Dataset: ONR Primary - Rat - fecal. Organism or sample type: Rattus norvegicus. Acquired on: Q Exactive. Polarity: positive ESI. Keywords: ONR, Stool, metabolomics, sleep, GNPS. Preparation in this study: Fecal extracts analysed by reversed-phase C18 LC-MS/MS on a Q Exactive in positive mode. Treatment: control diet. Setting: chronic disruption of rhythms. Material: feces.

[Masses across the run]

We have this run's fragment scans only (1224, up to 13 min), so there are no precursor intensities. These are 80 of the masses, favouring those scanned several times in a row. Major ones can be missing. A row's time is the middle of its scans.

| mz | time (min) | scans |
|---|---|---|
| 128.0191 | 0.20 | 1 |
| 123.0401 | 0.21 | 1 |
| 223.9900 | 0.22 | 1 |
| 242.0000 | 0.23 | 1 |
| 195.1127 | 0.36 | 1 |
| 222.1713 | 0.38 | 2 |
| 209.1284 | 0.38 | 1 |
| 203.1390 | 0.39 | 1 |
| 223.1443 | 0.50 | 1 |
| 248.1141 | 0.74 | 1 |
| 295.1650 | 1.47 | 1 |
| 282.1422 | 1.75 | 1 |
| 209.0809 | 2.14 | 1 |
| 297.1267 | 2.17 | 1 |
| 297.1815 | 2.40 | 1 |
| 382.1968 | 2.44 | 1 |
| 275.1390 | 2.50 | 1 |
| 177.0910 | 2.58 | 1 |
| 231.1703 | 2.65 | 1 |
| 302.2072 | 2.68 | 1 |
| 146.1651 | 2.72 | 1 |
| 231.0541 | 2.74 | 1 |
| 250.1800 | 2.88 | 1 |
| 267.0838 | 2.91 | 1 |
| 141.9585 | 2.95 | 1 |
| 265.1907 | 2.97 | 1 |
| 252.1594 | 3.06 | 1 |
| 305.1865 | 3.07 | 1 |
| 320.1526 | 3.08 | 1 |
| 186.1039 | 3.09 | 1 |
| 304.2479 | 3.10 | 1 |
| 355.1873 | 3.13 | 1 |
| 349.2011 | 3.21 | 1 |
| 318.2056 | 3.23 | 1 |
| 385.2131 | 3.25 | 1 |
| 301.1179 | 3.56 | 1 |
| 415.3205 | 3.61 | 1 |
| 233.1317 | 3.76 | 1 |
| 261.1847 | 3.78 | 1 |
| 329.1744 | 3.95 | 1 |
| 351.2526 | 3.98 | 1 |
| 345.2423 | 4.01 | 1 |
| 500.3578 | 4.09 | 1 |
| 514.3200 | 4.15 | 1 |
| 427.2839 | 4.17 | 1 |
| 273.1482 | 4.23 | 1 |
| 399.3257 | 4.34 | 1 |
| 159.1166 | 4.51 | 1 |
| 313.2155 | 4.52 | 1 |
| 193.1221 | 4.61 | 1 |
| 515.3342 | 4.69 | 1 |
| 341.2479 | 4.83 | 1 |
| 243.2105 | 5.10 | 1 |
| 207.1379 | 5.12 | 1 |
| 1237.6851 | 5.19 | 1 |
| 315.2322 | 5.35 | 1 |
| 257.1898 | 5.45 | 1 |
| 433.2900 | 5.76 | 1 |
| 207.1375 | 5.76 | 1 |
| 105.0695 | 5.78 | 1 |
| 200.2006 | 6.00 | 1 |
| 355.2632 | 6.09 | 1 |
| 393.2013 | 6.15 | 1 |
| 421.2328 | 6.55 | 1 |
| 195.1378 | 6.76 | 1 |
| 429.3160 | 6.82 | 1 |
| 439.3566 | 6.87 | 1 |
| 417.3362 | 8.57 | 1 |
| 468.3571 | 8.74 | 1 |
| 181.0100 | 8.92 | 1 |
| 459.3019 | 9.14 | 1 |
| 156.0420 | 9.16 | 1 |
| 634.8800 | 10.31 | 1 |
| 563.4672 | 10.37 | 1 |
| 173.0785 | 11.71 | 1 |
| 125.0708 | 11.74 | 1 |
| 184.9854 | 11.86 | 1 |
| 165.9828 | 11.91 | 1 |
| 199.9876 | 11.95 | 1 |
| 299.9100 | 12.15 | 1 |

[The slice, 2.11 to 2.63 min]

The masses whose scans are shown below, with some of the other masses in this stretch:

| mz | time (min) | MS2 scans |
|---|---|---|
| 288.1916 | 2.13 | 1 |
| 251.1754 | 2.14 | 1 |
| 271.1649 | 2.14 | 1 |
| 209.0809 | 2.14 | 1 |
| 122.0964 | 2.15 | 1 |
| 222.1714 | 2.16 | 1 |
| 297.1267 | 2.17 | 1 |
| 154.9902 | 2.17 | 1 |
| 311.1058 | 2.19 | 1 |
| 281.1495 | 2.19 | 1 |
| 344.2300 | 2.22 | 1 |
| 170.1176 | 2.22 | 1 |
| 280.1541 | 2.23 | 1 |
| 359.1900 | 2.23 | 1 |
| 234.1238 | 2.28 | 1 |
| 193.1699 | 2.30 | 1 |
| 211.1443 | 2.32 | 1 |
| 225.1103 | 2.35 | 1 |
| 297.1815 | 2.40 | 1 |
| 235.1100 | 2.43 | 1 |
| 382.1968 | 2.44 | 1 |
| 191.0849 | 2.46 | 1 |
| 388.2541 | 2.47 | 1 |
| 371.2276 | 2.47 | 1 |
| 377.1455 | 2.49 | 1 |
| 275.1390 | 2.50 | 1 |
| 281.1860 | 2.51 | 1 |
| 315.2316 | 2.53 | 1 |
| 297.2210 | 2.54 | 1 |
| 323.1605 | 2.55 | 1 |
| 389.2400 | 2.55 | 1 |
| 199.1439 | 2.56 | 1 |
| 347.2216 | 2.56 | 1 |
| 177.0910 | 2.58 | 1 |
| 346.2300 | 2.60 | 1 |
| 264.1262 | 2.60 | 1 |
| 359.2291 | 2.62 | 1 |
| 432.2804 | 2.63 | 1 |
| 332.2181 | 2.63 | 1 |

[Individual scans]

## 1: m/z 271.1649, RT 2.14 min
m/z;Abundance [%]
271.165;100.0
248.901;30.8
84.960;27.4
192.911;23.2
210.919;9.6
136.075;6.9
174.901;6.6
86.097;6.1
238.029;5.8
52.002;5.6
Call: Reads as inorganic or metal-containing ion.

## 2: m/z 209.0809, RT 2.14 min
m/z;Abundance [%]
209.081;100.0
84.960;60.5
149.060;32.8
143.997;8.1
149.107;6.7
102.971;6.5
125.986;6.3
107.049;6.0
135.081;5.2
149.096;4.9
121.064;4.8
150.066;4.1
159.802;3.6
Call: Best ion formula, uncertain: C11H13O4+. A better scan would help confirm this.

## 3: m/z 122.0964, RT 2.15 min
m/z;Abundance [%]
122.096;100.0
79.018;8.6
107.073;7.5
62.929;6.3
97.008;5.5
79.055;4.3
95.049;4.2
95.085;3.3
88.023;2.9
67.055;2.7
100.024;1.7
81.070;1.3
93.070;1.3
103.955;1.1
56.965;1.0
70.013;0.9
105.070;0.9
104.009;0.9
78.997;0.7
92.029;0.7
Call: Likely formula C8H11N ([M+H]+, ion C8H12N+).

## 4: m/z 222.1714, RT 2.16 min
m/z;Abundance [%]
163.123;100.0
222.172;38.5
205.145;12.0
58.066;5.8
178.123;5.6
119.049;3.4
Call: Likely formula C11H19N5 ([M+H]+, ion C11H20N5+).
Peak assignments: 222.172 = precursor; 205.145 = C11H17N4+ (NH3 lost); 163.123 = C10H15N2+ (CH5N3 lost); 58.066 = C3H8N+ (C8H12N4 lost)

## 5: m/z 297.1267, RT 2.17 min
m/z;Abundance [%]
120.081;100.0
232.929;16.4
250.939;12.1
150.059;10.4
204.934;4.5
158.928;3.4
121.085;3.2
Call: Likely H-Phe-Met-OH, CSCCC(NC(=O)C(N)Cc1ccccc1)C(=O)O or a close isomer (C14H20N2O3S, [M+H]+). Likely class: Carboxylic acids and derivatives.
Peak assignments: 150.059 = C5H12NO2S+ (C9H9NO lost); 120.081 = C8H10N+ (C6H11NO3S lost)

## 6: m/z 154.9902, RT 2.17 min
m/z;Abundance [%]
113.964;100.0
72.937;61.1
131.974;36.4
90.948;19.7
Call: Reads as inorganic or metal-containing ion.

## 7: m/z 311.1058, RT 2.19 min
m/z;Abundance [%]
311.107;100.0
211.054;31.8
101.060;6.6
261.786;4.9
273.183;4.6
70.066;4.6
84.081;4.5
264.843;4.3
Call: Formula candidates: C14H19N2O4S+ 0.36. Small ions: 101.060 C5H9O2+, 84.081 C5H10N+.

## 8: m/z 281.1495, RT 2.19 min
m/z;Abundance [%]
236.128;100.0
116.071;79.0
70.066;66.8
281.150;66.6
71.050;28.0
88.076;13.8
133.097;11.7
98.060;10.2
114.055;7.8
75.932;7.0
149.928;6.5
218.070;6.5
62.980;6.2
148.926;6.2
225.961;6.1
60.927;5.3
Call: Best ion formula, uncertain: C14H21N2O4+.
Peak assignments: 281.150 = precursor; 236.128 = C13H18NO3+ (CH3NO lost); 133.097 = C5H13N2O2+ (C9H8O2 lost); 116.071 = C5H10NO2+ (C9H11NO2 lost); 114.055 = C5H8NO2+ (C9H13NO2 lost); 98.060 = C5H8NO+ (C9H13NO3 lost); 88.076 = C4H10NO+ (C10H11NO3 lost); 71.050 = C4H7O+; 70.066 = C4H8N+
Candidates for C14H20N2O4 [M+H]+, with the chance of each: NCCCC(NC(Cc1ccccc1)C(=O)O)C(=O)O (17%); 2-amino-5-[[2-(4-methoxyphenyl)acetyl]amino]pentanoic acid, COc1ccc(CC(=O)NCCCC(N)C(=O)O)cc1 (7%); NCCCC(NC(=O)CCc1ccc(O)cc1)C(=O)O (in silico) (3%); none of these (73%)

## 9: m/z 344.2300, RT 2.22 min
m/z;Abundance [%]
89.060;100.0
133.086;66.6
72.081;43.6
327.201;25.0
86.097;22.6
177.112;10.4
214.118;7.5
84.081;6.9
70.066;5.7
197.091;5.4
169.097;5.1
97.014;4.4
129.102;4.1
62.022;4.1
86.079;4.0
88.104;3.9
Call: Formula candidates: C15H30N5O4+ 0.59. The first would be C15H29N5O4 as [M+H]+. Assuming C15H30N5O4+: fragments: 214.118 C9H16N3O3+, 197.091 C9H13N2O3+, 169.097 C8H13N2O2+, 129.102 C6H13N2O+, 86.097 C5H12N+, 84.081 C5H10N+, 72.081 C4H10N+, 70.066 C4H8N+.

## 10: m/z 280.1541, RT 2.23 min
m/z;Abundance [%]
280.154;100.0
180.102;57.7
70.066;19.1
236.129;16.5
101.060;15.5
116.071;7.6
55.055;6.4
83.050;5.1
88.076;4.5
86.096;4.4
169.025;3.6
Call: The ion is C15H22NO4+.
Peak assignments: 280.154 = precursor; 236.129 = C13H18NO3+ (C2H4O lost); 180.102 = C10H14NO2+ (C5H8O2 lost); 116.071 = C5H10NO2+ (C10H12O2 lost); 101.060 = C5H9O2+ (C10H13NO2 lost); 88.076 = C4H10NO+ (C11H12O3 lost); 86.096 = C5H12N+ (C10H10O4 lost); 83.050 = C5H7O+ (C10H15NO3 lost); 70.066 = C4H8N+; 55.055 = C4H7+

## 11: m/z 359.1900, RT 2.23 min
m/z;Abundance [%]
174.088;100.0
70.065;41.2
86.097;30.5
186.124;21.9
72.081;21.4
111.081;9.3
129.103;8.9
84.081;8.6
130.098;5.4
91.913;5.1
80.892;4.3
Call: Small ions: 174.088 C6H12N3O3+, 130.098 C5H12N3O+, 129.103 C6H13N2O+, 111.081 C7H11O+, 86.097 C5H12N+, 84.081 C5H10N+, 72.081 C4H10N+, 70.065 C4H8N+. Often a marker: 86.097 (leucine or isoleucine immonium), 70.065 (proline immonium); isomers are possible.

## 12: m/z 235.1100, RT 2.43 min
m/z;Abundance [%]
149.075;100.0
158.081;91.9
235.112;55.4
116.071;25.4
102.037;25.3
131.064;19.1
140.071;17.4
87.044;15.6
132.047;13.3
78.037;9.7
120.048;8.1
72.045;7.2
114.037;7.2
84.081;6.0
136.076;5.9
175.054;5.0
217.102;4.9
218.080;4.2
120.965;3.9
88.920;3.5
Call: Likely formula C9H18N2O3S ([M+H]+, ion C9H19N2O3S+).
Peak assignments: 235.112 = precursor; 217.102 = C9H17N2O2S+ (H2O lost); 175.054 = C6H11N2O2S+ (C3H8O lost); 158.081 = C7H12NO3+ (C2H7NS lost); 149.075 = C5H13N2OS+ (C4H6O2 lost); 140.071 = C7H10NO2+; 136.076 = C8H10NO+; 132.047 = C5H10NOS+ (C4H9NO2 lost); 131.064 = C5H11N2S+ (C4H8O3 lost); 120.048 = C4H10NOS+ (C5H9NO2 lost); 116.071 = C5H10NO2+ (C4H9NOS lost); 114.037 = C5H8NS+ (C4H11NO3 lost); 102.037 = C4H8NS+ (C5H11NO3 lost); 87.044 = C4H7O2+ (C5H12N2OS lost); 84.081 = C5H10N+ (C4H9NO3S lost); 78.037 = C2H8NS+ (C7H11NO3 lost); 72.045 = C3H6NO+ (C6H13NO2S lost)
Candidates for C9H18N2O3S [M+H]+, with the chance of each: CC(O)CC(=O)NCCC(=O)NCCS (in silico) (13%); none of these (87%)

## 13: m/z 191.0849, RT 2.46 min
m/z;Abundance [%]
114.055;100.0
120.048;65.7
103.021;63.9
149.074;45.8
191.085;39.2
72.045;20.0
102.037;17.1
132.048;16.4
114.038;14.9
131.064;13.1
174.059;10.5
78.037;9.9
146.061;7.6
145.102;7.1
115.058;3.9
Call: Likely formula C7H14N2O2S ([M+H]+, ion C7H15N2O2S+). Likely class: Carboxylic acids and derivatives.
Peak assignments: 191.085 = precursor; 174.059 = C7H12NO2S+ (NH3 lost); 149.074 = C5H13N2OS+ (C2H2O lost); 132.048 = C5H10NOS+ (C2H5NO lost); 131.064 = C5H11N2S+ (C2H4O2 lost); 120.048 = C4H10NOS+ (C3H5NO lost); 114.055 = C5H8NO2+ (C2H7NS lost); 114.038 = C5H8NS+ (C2H7NO2 lost); 103.021 = C4H7OS+ (C3H8N2O lost); 102.037 = C4H8NS+ (C3H7NO2 lost); 78.037 = C2H8NS+ (C5H7NO2 lost); 72.045 = C3H6NO+ (C4H9NOS lost)
Candidates for C7H14N2O2S [M+H]+, with the chance of each: S-[2-(3-aminopropanoylamino)ethyl] ethanethioate, CC(=O)SCCNC(=O)CCN (38%); CC(=O)NCCC(=O)SCCN (in silico) (4%); none of these (58%)

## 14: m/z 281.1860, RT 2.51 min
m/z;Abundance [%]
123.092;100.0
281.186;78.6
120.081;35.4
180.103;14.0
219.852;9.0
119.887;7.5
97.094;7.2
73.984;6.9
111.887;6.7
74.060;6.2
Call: Best ion formula, uncertain: C15H25N2O3+. This ion alone may not settle the call.
Peak assignments: 281.186 = precursor; 180.103 = C10H14NO2+ (C5H11NO lost); 123.092 = C7H11N2+ (C8H14O3 lost); 120.081 = C8H10N+ (C7H15NO3 lost); 74.060 = C3H8NO+

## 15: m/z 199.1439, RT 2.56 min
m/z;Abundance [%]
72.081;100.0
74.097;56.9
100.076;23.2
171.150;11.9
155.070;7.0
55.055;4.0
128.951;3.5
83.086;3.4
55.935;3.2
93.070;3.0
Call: The ion is C10H19N2O2+.
Peak assignments: 171.150 = C9H19N2O+ (CO lost); 100.076 = C5H10NO+ (C5H9NO lost); 74.097 = C4H12N+ (C6H7NO2 lost); 72.081 = C4H10N+ (C6H9NO2 lost)
Candidates, with the chance of each: 3,6-Diisopropylpiperazine-2,5-dione, CC(C)C1NC(=O)C(C(C)C)NC1=O as [M+H]+ (18%); 3-propan-2-yl-6-propylpiperazine-2,5-dione, CCCC1NC(=O)C(C(C)C)NC1=O as [M+H]+ (4%); Valylvaline, CC(C)C(N)C(=O)NC(C(=O)O)C(C)C as [M+H-H2O]+ (4%); none of these (74%)

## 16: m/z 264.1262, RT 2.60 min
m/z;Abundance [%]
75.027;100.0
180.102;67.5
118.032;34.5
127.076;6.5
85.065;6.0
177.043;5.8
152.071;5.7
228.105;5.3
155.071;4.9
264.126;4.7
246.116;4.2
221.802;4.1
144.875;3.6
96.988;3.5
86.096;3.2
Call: Likely formula C11H21NO4S ([M+H]+, ion C11H22NO4S+).
Peak assignments: 264.126 = precursor; 246.116 = C11H20NO3S+ (H2O lost); 228.105 = C11H18NO2S+ (2 H2O lost); 180.102 = C10H14NO2+; 155.071 = C8H11O3+; 152.071 = C8H10NO2+; 127.076 = C7H11O2+ (C4H11NO2S lost); 118.032 = C4H8NOS+ (C7H14O3 lost); 85.065 = C5H9O+ (C6H13NO3S lost); 75.027 = C3H7S+ (C8H15NO4 lost)

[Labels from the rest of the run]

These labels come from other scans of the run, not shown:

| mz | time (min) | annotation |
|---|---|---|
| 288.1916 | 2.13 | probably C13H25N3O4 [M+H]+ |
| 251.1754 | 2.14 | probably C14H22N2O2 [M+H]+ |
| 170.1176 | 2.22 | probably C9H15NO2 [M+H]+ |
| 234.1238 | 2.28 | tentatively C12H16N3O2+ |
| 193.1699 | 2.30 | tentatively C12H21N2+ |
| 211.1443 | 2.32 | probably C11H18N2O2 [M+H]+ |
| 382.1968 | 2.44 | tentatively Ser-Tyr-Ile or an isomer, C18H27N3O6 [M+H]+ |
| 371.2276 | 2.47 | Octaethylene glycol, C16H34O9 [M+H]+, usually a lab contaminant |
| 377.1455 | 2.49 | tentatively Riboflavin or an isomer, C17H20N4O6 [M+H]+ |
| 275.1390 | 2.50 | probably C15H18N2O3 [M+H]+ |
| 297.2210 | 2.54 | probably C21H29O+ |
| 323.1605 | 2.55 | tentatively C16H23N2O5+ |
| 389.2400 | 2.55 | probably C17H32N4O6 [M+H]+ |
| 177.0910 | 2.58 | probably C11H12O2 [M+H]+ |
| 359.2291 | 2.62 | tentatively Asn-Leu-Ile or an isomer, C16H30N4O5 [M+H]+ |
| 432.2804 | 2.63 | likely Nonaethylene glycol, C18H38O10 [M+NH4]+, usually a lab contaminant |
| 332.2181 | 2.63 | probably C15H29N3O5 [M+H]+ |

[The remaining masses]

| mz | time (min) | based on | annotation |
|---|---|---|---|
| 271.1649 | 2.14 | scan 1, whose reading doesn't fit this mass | no label |
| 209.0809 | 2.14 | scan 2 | tentatively C11H13O4+ |
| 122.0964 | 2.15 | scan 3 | probably C8H11N [M+H]+ |
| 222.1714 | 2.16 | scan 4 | probably C11H19N5 [M+H]+ |
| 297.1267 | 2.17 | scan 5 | likely H-Phe-Met-OH or an isomer, C14H20N2O3S [M+H]+ |
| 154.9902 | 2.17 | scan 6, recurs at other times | probably an inorganic or metal-containing ion (perhaps background, or a peak's tail) |
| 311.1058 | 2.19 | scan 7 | no label |
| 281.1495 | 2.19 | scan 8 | tentatively C14H21N2O4+ |
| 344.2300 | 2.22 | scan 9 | no label |
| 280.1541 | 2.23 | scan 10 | C15H22NO4+ |
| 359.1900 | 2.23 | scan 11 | no label |
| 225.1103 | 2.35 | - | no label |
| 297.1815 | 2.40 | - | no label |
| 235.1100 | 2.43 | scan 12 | probably C9H18N2O3S [M+H]+ |
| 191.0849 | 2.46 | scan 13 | probably C7H14N2O2S [M+H]+ |
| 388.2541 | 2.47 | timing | probably [M+NH4]+ of the molecule that gives 371.2276 (Octaethylene glycol), usually a lab contaminant |
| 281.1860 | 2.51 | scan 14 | tentatively C15H25N2O3+ |
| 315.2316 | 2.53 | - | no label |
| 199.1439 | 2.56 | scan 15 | C10H19N2O2+ |
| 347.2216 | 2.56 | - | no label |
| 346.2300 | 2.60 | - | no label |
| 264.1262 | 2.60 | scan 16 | probably C11H21NO4S [M+H]+ |

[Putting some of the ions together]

- At 2.47 min, 2 masses probably come from one molecule, Octaethylene glycol (C16H34O9), usually a lab contaminant: 371.2276 [M+H]+ and 388.2541 [M+NH4]+.